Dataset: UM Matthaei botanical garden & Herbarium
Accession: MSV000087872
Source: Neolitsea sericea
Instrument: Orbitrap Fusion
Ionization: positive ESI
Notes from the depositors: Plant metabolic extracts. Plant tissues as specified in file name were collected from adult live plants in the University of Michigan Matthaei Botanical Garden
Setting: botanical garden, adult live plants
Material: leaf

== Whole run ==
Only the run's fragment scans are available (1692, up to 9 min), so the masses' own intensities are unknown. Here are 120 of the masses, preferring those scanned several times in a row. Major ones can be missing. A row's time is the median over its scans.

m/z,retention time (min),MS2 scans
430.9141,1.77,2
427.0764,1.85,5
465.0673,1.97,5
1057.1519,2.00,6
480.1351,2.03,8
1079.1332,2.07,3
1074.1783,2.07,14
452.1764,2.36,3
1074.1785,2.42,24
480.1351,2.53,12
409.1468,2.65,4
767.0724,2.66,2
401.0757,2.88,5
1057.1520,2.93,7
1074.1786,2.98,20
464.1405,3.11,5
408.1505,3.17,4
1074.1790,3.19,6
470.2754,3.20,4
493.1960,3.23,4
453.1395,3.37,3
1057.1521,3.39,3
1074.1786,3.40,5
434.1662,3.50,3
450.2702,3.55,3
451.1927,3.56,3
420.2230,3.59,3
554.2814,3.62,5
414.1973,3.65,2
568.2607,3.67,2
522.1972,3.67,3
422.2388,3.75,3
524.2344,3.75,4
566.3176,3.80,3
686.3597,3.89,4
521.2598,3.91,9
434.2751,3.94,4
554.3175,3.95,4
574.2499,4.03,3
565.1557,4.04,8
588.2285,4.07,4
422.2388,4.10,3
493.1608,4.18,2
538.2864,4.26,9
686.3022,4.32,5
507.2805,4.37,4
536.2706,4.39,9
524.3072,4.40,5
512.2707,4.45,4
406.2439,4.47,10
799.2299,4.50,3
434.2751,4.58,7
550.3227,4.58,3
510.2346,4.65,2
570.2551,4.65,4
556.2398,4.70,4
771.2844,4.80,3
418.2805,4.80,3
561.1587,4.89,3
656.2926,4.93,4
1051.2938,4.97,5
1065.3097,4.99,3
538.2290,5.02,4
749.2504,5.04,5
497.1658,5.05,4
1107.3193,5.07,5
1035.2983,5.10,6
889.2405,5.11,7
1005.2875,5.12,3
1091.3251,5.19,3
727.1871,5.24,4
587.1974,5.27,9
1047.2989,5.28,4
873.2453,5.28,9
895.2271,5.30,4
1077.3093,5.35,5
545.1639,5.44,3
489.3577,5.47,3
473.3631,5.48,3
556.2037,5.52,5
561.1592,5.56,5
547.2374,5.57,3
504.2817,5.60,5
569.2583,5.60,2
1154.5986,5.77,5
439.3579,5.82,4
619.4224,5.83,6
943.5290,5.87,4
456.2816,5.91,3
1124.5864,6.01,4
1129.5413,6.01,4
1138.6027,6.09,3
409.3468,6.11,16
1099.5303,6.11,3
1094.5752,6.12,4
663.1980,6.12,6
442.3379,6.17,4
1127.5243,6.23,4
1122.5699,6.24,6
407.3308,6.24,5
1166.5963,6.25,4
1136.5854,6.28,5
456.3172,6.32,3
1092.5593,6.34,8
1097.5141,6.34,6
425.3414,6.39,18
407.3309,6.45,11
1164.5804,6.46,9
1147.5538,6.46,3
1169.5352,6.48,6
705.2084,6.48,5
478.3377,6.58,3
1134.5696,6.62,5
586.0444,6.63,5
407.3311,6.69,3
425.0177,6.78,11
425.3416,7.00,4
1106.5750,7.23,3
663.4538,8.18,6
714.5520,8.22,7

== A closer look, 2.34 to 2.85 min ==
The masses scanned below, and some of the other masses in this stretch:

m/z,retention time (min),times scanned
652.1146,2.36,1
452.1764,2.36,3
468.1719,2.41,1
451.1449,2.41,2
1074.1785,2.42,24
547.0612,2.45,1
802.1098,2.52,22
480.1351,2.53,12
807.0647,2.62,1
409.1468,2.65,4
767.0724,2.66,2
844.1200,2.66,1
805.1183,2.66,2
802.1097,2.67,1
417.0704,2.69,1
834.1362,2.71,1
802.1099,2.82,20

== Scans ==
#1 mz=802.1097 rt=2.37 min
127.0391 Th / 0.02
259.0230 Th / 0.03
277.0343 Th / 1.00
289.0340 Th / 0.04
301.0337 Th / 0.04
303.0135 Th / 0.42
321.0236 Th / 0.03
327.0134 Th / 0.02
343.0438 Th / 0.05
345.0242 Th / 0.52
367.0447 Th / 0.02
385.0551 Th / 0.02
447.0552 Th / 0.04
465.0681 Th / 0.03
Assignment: Ion C34H28NO22+, likely [M+NH4]+ of C34H24O22; structure open. Estimated probability 0.99.
Assigned peaks: 277.0343 C13H9O7+ | 301.0337 C15H9O7+ | 345.0242 C16H9O9+
Chance of each structure for C34H24O22 [M+NH4]+: Pedunculagin, O=C1OCC2OC(O)C3OC(=O)c4cc(O)c(O)c(O)c4-c4c(cc(O)c(O)c4O)C(=O)OC3C2OC(=O)c2cc(O)c(O)c(O)c2-c2c1cc(O)c(O)c2O, p=53% | Casuariin, O=C1OCC(O)C(C2OC(=O)c3cc(O)c(O)c(O)c3-c3c(O)c(O)c(O)c4c3C(=O)OC2C4O)OC(=O)c2cc(O)c(O)c(O)c2-c2c1cc(O)c(O)c2O, p=8% | something else, p=39%

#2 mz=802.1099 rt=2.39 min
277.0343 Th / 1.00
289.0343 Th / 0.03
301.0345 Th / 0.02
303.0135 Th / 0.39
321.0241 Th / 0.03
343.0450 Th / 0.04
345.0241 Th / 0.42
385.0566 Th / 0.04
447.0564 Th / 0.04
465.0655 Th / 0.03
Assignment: Ion C34H28NO22+, likely [M+NH4]+ of C34H24O22; structure open. Estimated probability 0.99.
Assigned peaks: 277.0343 C13H9O7+ | 345.0241 C16H9O9+ | 447.0564 C20H15O12+
Chance of each structure for C34H24O22 [M+NH4]+: Pedunculagin, O=C1OCC2OC(O)C3OC(=O)c4cc(O)c(O)c(O)c4-c4c(cc(O)c(O)c4O)C(=O)OC3C2OC(=O)c2cc(O)c(O)c(O)c2-c2c1cc(O)c(O)c2O, p=53% | Casuariin, O=C1OCC(O)C(C2OC(=O)c3cc(O)c(O)c(O)c3-c3c(O)c(O)c(O)c4c3C(=O)OC2C4O)OC(=O)c2cc(O)c(O)c(O)c2-c2c1cc(O)c(O)c2O, p=8% | something else, p=39%

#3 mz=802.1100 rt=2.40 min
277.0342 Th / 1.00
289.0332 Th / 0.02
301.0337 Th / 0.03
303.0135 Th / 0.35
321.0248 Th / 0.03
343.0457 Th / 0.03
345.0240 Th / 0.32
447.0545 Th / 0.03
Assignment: Ion C34H28NO22+, likely [M+NH4]+ of C34H24O22; structure open. Estimated probability 0.99.
Assigned peaks: 277.0342 C13H9O7+ | 345.0240 C16H9O9+
Chance of each structure for C34H24O22 [M+NH4]+: Pedunculagin, O=C1OCC2OC(O)C3OC(=O)c4cc(O)c(O)c(O)c4-c4c(cc(O)c(O)c4O)C(=O)OC3C2OC(=O)c2cc(O)c(O)c(O)c2-c2c1cc(O)c(O)c2O, p=53% | Casuariin, O=C1OCC(O)C(C2OC(=O)c3cc(O)c(O)c(O)c3-c3c(O)c(O)c(O)c4c3C(=O)OC2C4O)OC(=O)c2cc(O)c(O)c(O)c2-c2c1cc(O)c(O)c2O, p=8% | something else, p=39%

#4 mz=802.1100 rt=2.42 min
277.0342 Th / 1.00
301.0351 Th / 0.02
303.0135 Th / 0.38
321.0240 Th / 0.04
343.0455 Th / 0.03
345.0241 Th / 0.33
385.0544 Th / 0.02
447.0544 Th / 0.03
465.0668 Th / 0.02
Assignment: Ion C34H28NO22+, likely [M+NH4]+ of C34H24O22; structure open. Estimated probability 0.99. Class: Tannins.
Assigned peaks: 277.0342 C13H9O7+ | 345.0241 C16H9O9+
Chance of each structure for C34H24O22 [M+NH4]+: Pedunculagin, O=C1OCC2OC(O)C3OC(=O)c4cc(O)c(O)c(O)c4-c4c(cc(O)c(O)c4O)C(=O)OC3C2OC(=O)c2cc(O)c(O)c(O)c2-c2c1cc(O)c(O)c2O, p=53% | Casuariin, O=C1OCC(O)C(C2OC(=O)c3cc(O)c(O)c(O)c3-c3c(O)c(O)c(O)c4c3C(=O)OC2C4O)OC(=O)c2cc(O)c(O)c(O)c2-c2c1cc(O)c(O)c2O, p=8% | something else, p=39%

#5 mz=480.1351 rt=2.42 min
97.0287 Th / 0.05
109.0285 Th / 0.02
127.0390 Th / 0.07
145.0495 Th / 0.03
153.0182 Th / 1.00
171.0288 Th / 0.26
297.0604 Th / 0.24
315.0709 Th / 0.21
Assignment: Ion C18H26NO14+, likely [M+NH4]+ of C18H22O14; structure open. Estimated probability 0.92.
Assigned peaks: 97.0287 C5H5O2+ | 127.0390 C6H7O3+ | 153.0182 C7H5O4+ | 171.0288 C7H7O5+ | 297.0604 C13H13O8+ | 315.0709 C13H15O9+

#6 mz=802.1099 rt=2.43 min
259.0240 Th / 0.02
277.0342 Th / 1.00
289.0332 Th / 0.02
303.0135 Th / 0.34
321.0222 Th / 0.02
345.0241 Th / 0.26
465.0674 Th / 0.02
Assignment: Ion C34H28NO22+, likely [M+NH4]+ of C34H24O22; structure open. Estimated probability 0.99.
Assigned peaks: 277.0342 C13H9O7+ | 345.0241 C16H9O9+
Chance of each structure for C34H24O22 [M+NH4]+: Pedunculagin, O=C1OCC2OC(O)C3OC(=O)c4cc(O)c(O)c(O)c4-c4c(cc(O)c(O)c4O)C(=O)OC3C2OC(=O)c2cc(O)c(O)c(O)c2-c2c1cc(O)c(O)c2O, p=53% | Casuariin, O=C1OCC(O)C(C2OC(=O)c3cc(O)c(O)c(O)c3-c3c(O)c(O)c(O)c4c3C(=O)OC2C4O)OC(=O)c2cc(O)c(O)c(O)c2-c2c1cc(O)c(O)c2O, p=8% | something else, p=39%

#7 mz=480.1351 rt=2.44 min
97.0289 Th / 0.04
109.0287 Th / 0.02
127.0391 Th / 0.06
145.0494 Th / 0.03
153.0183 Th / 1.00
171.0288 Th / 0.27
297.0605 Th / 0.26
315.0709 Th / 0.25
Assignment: Composition C18H26NO14+; not identified further. Estimated probability 0.97.
Assigned peaks: 97.0289 C5H5O2+ | 127.0391 C6H7O3+ | 153.0183 C7H5O4+ | 171.0288 C7H7O5+ | 297.0605 C13H13O8+ | 315.0709 C13H15O9+

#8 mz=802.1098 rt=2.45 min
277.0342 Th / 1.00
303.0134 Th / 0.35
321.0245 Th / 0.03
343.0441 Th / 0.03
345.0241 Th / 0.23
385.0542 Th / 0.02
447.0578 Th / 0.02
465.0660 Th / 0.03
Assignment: Ion C34H28NO22+, likely [M+NH4]+ of C34H24O22; structure open. Estimated probability 0.99.
Assigned peaks: 277.0342 C13H9O7+ | 345.0241 C16H9O9+
Chance of each structure for C34H24O22 [M+NH4]+: Pedunculagin, O=C1OCC2OC(O)C3OC(=O)c4cc(O)c(O)c(O)c4-c4c(cc(O)c(O)c4O)C(=O)OC3C2OC(=O)c2cc(O)c(O)c(O)c2-c2c1cc(O)c(O)c2O, p=53% | Casuariin, O=C1OCC(O)C(C2OC(=O)c3cc(O)c(O)c(O)c3-c3c(O)c(O)c(O)c4c3C(=O)OC2C4O)OC(=O)c2cc(O)c(O)c(O)c2-c2c1cc(O)c(O)c2O, p=8% | something else, p=39%

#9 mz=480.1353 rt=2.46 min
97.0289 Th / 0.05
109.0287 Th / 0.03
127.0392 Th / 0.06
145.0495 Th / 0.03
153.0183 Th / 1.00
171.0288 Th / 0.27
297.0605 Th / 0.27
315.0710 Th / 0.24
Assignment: Composition C18H26NO14+; not identified further. Estimated probability 0.97.
Assigned peaks: 97.0289 C5H5O2+ | 127.0392 C6H7O3+ | 153.0183 C7H5O4+ | 171.0288 C7H7O5+ | 297.0605 C13H13O8+ | 315.0710 C13H15O9+

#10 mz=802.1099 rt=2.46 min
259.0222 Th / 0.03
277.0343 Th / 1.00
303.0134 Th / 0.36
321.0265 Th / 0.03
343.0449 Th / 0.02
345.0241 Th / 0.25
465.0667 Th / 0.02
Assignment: Ion C34H28NO22+, likely [M+NH4]+ of C34H24O22; structure open. Estimated probability 0.99. Class: Tannins.
Assigned peaks: 277.0343 C13H9O7+ | 345.0241 C16H9O9+
Chance of each structure for C34H24O22 [M+NH4]+: Pedunculagin, O=C1OCC2OC(O)C3OC(=O)c4cc(O)c(O)c(O)c4-c4c(cc(O)c(O)c4O)C(=O)OC3C2OC(=O)c2cc(O)c(O)c(O)c2-c2c1cc(O)c(O)c2O, p=53% | Casuariin, O=C1OCC(O)C(C2OC(=O)c3cc(O)c(O)c(O)c3-c3c(O)c(O)c(O)c4c3C(=O)OC2C4O)OC(=O)c2cc(O)c(O)c(O)c2-c2c1cc(O)c(O)c2O, p=8% | something else, p=39%

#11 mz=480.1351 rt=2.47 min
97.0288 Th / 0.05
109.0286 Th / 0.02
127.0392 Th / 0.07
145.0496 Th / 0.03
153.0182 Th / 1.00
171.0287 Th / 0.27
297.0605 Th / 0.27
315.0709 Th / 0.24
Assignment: Composition C18H26NO14+; not identified further. Estimated probability 0.97.
Assigned peaks: 97.0288 C5H5O2+ | 127.0392 C6H7O3+ | 153.0182 C7H5O4+ | 171.0287 C7H7O5+ | 297.0605 C13H13O8+ | 315.0709 C13H15O9+

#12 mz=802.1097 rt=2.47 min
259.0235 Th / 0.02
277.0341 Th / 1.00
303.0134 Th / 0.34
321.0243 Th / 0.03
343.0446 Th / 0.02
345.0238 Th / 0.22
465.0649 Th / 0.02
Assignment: Ion C34H28NO22+, likely [M+NH4]+ of C34H24O22; structure open. Estimated probability 0.99.
Assigned peaks: 277.0341 C13H9O7+ | 345.0238 C16H9O9+
Chance of each structure for C34H24O22 [M+NH4]+: Pedunculagin, O=C1OCC2OC(O)C3OC(=O)c4cc(O)c(O)c(O)c4-c4c(cc(O)c(O)c4O)C(=O)OC3C2OC(=O)c2cc(O)c(O)c(O)c2-c2c1cc(O)c(O)c2O, p=53% | Casuariin, O=C1OCC(O)C(C2OC(=O)c3cc(O)c(O)c(O)c3-c3c(O)c(O)c(O)c4c3C(=O)OC2C4O)OC(=O)c2cc(O)c(O)c(O)c2-c2c1cc(O)c(O)c2O, p=8% | something else, p=39%

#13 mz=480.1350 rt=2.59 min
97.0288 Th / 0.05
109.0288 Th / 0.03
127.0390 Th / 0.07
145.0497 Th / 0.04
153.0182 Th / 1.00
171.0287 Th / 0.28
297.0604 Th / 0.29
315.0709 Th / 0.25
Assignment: Composition C18H26NO14+; not identified further. Estimated probability 0.97.
Assigned peaks: 97.0288 C5H5O2+ | 127.0390 C6H7O3+ | 145.0497 C6H9O4+ | 153.0182 C7H5O4+ | 171.0287 C7H7O5+ | 297.0604 C13H13O8+ | 315.0709 C13H15O9+

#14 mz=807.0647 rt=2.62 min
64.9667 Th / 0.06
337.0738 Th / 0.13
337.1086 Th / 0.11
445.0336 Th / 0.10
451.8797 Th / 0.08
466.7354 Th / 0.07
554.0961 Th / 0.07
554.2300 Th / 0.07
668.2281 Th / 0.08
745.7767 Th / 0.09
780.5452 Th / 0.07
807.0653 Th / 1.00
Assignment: Ion formula probably C34H24NaO22+.

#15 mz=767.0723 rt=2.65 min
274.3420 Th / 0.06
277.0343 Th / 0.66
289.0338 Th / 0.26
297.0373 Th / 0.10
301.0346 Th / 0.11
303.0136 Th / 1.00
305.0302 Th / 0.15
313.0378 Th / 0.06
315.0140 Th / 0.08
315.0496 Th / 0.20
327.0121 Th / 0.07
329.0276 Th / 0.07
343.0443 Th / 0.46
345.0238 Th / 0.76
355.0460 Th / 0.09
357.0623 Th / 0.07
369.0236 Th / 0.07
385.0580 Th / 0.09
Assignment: Ion formula probably C34H23O21+. Estimated probability 0.85.
Assigned peaks: 277.0343 C13H9O7+ | 289.0338 C14H9O7+ | 301.0346 C15H9O7+ | 305.0302 C14H9O8+ | 315.0496 C16H11O7+ | 343.0443 C17H11O8+ | 345.0238 C16H9O9+ | 355.0460 C18H11O8+

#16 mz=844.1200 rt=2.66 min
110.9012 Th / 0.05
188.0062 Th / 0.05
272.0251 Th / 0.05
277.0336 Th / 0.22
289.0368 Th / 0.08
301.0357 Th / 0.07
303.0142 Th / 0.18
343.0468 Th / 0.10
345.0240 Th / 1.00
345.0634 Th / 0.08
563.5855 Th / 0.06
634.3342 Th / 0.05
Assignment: Ion formula probably C36H30NO23+. Estimated probability 0.79.
Assigned peaks: 272.0251 C6H10NO11+ | 277.0336 C13H9O7+ | 345.0240 C16H9O9+

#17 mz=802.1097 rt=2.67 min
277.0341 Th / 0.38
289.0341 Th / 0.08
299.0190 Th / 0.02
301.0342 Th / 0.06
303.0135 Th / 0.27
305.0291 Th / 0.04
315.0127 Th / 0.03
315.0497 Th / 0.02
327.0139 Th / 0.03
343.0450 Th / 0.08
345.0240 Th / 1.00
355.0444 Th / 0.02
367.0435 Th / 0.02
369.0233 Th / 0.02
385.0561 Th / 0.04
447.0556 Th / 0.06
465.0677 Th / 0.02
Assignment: Ion C34H28NO22+, likely [M+NH4]+ of C34H24O22; structure open. Estimated probability 0.96.
Assigned peaks: 277.0341 C13H9O7+ | 289.0341 C14H9O7+ | 301.0342 C15H9O7+ | 343.0450 C17H11O8+ | 345.0240 C16H9O9+ | 385.0561 C19H13O9+ | 447.0556 C20H15O12+
Chance of each structure for C34H24O22 [M+NH4]+: Pedunculagin, O=C1OCC2OC(O)C3OC(=O)c4cc(O)c(O)c(O)c4-c4c(cc(O)c(O)c4O)C(=O)OC3C2OC(=O)c2cc(O)c(O)c(O)c2-c2c1cc(O)c(O)c2O, p=53% | Casuariin, O=C1OCC(O)C(C2OC(=O)c3cc(O)c(O)c(O)c3-c3c(O)c(O)c(O)c4c3C(=O)OC2C4O)OC(=O)c2cc(O)c(O)c(O)c2-c2c1cc(O)c(O)c2O, p=8% | something else, p=39%

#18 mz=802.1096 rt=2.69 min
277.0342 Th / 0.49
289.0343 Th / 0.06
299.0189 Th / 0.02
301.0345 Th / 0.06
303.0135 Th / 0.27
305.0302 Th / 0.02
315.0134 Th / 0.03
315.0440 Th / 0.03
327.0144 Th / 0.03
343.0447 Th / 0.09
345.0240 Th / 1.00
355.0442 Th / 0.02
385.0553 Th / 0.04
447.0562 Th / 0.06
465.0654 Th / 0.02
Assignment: Ion C34H28NO22+, likely [M+NH4]+ of C34H24O22; structure open. Estimated probability 0.97.
Assigned peaks: 277.0342 C13H9O7+ | 289.0343 C14H9O7+ | 301.0345 C15H9O7+ | 343.0447 C17H11O8+ | 345.0240 C16H9O9+ | 385.0553 C19H13O9+ | 447.0562 C20H15O12+
Chance of each structure for C34H24O22 [M+NH4]+: Pedunculagin, O=C1OCC2OC(O)C3OC(=O)c4cc(O)c(O)c(O)c4-c4c(cc(O)c(O)c4O)C(=O)OC3C2OC(=O)c2cc(O)c(O)c(O)c2-c2c1cc(O)c(O)c2O, p=53% | Casuariin, O=C1OCC(O)C(C2OC(=O)c3cc(O)c(O)c(O)c3-c3c(O)c(O)c(O)c4c3C(=O)OC2C4O)OC(=O)c2cc(O)c(O)c(O)c2-c2c1cc(O)c(O)c2O, p=8% | something else, p=39%

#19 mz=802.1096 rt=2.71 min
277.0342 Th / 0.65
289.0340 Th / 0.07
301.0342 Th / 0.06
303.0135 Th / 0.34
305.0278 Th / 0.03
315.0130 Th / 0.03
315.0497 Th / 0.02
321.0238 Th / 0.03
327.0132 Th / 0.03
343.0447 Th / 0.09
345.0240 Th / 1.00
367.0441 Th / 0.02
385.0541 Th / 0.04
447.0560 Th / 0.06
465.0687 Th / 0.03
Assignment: Ion C34H28NO22+, likely [M+NH4]+ of C34H24O22; structure open. Estimated probability 0.98. Class: Tannins.
Assigned peaks: 277.0342 C13H9O7+ | 289.0340 C14H9O7+ | 301.0342 C15H9O7+ | 343.0447 C17H11O8+ | 345.0240 C16H9O9+ | 447.0560 C20H15O12+
Chance of each structure for C34H24O22 [M+NH4]+: Pedunculagin, O=C1OCC2OC(O)C3OC(=O)c4cc(O)c(O)c(O)c4-c4c(cc(O)c(O)c4O)C(=O)OC3C2OC(=O)c2cc(O)c(O)c(O)c2-c2c1cc(O)c(O)c2O, p=53% | Casuariin, O=C1OCC(O)C(C2OC(=O)c3cc(O)c(O)c(O)c3-c3c(O)c(O)c(O)c4c3C(=O)OC2C4O)OC(=O)c2cc(O)c(O)c(O)c2-c2c1cc(O)c(O)c2O, p=8% | something else, p=39%

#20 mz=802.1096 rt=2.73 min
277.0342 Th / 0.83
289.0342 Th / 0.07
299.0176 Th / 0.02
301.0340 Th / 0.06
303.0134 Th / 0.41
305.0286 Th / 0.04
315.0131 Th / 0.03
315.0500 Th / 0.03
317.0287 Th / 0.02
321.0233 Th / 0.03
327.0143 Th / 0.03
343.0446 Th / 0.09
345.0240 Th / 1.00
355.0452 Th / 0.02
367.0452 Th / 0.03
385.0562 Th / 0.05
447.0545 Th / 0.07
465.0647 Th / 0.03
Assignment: Ion C34H28NO22+, likely [M+NH4]+ of C34H24O22; structure open. Estimated probability 0.98.
Assigned peaks: 277.0342 C13H9O7+ | 289.0342 C14H9O7+ | 301.0340 C15H9O7+ | 343.0446 C17H11O8+ | 345.0240 C16H9O9+ | 385.0562 C19H13O9+
Chance of each structure for C34H24O22 [M+NH4]+: Pedunculagin, O=C1OCC2OC(O)C3OC(=O)c4cc(O)c(O)c(O)c4-c4c(cc(O)c(O)c4O)C(=O)OC3C2OC(=O)c2cc(O)c(O)c(O)c2-c2c1cc(O)c(O)c2O, p=53% | Casuariin, O=C1OCC(O)C(C2OC(=O)c3cc(O)c(O)c(O)c3-c3c(O)c(O)c(O)c4c3C(=O)OC2C4O)OC(=O)c2cc(O)c(O)c(O)c2-c2c1cc(O)c(O)c2O, p=8% | something else, p=39%

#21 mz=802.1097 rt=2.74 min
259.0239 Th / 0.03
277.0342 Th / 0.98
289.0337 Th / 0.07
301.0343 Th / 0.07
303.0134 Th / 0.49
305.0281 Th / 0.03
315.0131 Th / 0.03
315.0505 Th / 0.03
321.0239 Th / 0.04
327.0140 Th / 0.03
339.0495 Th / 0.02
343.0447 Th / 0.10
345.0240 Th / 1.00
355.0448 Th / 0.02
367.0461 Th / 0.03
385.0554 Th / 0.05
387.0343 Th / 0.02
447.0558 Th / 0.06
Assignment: Ion C34H28NO22+, likely [M+NH4]+ of C34H24O22; structure open. Estimated probability 0.98.
Assigned peaks: 277.0342 C13H9O7+ | 289.0337 C14H9O7+ | 301.0343 C15H9O7+ | 343.0447 C17H11O8+ | 345.0240 C16H9O9+ | 385.0554 C19H13O9+ | 447.0558 C20H15O12+
Chance of each structure for C34H24O22 [M+NH4]+: Pedunculagin, O=C1OCC2OC(O)C3OC(=O)c4cc(O)c(O)c(O)c4-c4c(cc(O)c(O)c4O)C(=O)OC3C2OC(=O)c2cc(O)c(O)c(O)c2-c2c1cc(O)c(O)c2O, p=53% | Casuariin, O=C1OCC(O)C(C2OC(=O)c3cc(O)c(O)c(O)c3-c3c(O)c(O)c(O)c4c3C(=O)OC2C4O)OC(=O)c2cc(O)c(O)c(O)c2-c2c1cc(O)c(O)c2O, p=8% | something else, p=39%

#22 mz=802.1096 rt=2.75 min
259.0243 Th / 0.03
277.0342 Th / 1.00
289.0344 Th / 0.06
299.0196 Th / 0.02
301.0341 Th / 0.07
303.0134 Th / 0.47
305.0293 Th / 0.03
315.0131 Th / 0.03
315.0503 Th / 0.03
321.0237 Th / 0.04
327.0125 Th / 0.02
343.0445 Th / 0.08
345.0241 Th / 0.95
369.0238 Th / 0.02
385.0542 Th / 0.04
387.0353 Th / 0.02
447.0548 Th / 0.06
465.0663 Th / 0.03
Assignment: Ion C34H28NO22+, likely [M+NH4]+ of C34H24O22; structure open. Estimated probability 0.98.
Assigned peaks: 277.0342 C13H9O7+ | 289.0344 C14H9O7+ | 301.0341 C15H9O7+ | 343.0445 C17H11O8+ | 345.0241 C16H9O9+ | 447.0548 C20H15O12+
Chance of each structure for C34H24O22 [M+NH4]+: Pedunculagin, O=C1OCC2OC(O)C3OC(=O)c4cc(O)c(O)c(O)c4-c4c(cc(O)c(O)c4O)C(=O)OC3C2OC(=O)c2cc(O)c(O)c(O)c2-c2c1cc(O)c(O)c2O, p=53% | Casuariin, O=C1OCC(O)C(C2OC(=O)c3cc(O)c(O)c(O)c3-c3c(O)c(O)c(O)c4c3C(=O)OC2C4O)OC(=O)c2cc(O)c(O)c(O)c2-c2c1cc(O)c(O)c2O, p=8% | something else, p=39%

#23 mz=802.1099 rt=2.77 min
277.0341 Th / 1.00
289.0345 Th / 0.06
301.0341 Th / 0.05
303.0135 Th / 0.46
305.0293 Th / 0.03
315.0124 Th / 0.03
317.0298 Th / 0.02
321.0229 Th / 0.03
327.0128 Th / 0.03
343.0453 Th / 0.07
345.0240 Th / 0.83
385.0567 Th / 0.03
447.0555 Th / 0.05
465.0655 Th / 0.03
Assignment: Ion C34H28NO22+, likely [M+NH4]+ of C34H24O22; structure open. Estimated probability 0.99.
Assigned peaks: 277.0341 C13H9O7+ | 289.0345 C14H9O7+ | 301.0341 C15H9O7+ | 343.0453 C17H11O8+ | 345.0240 C16H9O9+ | 447.0555 C20H15O12+
Chance of each structure for C34H24O22 [M+NH4]+: Pedunculagin, O=C1OCC2OC(O)C3OC(=O)c4cc(O)c(O)c(O)c4-c4c(cc(O)c(O)c4O)C(=O)OC3C2OC(=O)c2cc(O)c(O)c(O)c2-c2c1cc(O)c(O)c2O, p=53% | Casuariin, O=C1OCC(O)C(C2OC(=O)c3cc(O)c(O)c(O)c3-c3c(O)c(O)c(O)c4c3C(=O)OC2C4O)OC(=O)c2cc(O)c(O)c(O)c2-c2c1cc(O)c(O)c2O, p=8% | something else, p=39%

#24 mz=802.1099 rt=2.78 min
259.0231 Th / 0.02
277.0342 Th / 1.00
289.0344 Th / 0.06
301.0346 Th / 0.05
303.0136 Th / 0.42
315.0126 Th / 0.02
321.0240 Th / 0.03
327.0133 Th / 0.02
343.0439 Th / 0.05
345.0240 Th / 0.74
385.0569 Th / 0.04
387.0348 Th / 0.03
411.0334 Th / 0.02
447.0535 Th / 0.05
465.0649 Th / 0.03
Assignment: Ion C34H28NO22+, likely [M+NH4]+ of C34H24O22; structure open. Estimated probability 0.99.
Assigned peaks: 277.0342 C13H9O7+ | 289.0344 C14H9O7+ | 301.0346 C15H9O7+ | 345.0240 C16H9O9+ | 385.0569 C19H13O9+
Chance of each structure for C34H24O22 [M+NH4]+: Pedunculagin, O=C1OCC2OC(O)C3OC(=O)c4cc(O)c(O)c(O)c4-c4c(cc(O)c(O)c4O)C(=O)OC3C2OC(=O)c2cc(O)c(O)c(O)c2-c2c1cc(O)c(O)c2O, p=53% | Casuariin, O=C1OCC(O)C(C2OC(=O)c3cc(O)c(O)c(O)c3-c3c(O)c(O)c(O)c4c3C(=O)OC2C4O)OC(=O)c2cc(O)c(O)c(O)c2-c2c1cc(O)c(O)c2O, p=8% | something else, p=39%

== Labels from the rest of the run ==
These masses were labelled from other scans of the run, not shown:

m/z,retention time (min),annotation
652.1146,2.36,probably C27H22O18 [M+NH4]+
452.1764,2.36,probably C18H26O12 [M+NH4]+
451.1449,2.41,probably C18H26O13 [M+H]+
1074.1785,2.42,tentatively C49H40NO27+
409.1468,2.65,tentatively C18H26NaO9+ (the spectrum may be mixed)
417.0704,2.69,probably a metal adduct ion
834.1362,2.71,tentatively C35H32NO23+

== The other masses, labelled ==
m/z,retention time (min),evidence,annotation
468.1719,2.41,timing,probably [M+NH4]+ of the molecule that gives 451.1449 (C18H26O13)
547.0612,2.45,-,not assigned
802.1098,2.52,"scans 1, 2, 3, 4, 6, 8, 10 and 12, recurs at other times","probably C34H24O22 [M+NH4]+ (perhaps background, or a peak's tail)"
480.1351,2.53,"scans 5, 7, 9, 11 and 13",probably C18H22O14 [M+NH4]+
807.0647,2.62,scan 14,tentatively C34H24NaO22+
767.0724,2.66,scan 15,tentatively C34H23O21+
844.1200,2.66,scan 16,tentatively C36H30NO23+
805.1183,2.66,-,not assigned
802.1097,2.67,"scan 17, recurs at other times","probably C34H24O22 [M+NH4]+ (perhaps background, or a peak's tail)"
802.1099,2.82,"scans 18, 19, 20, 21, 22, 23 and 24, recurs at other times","probably C34H24O22 [M+NH4]+ (perhaps background, or a peak's tail)"

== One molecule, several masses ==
- At 2.41 min, 2 masses probably come from one molecule, C18H26O13: 451.1449 [M+H]+ and 468.1719 [M+NH4]+.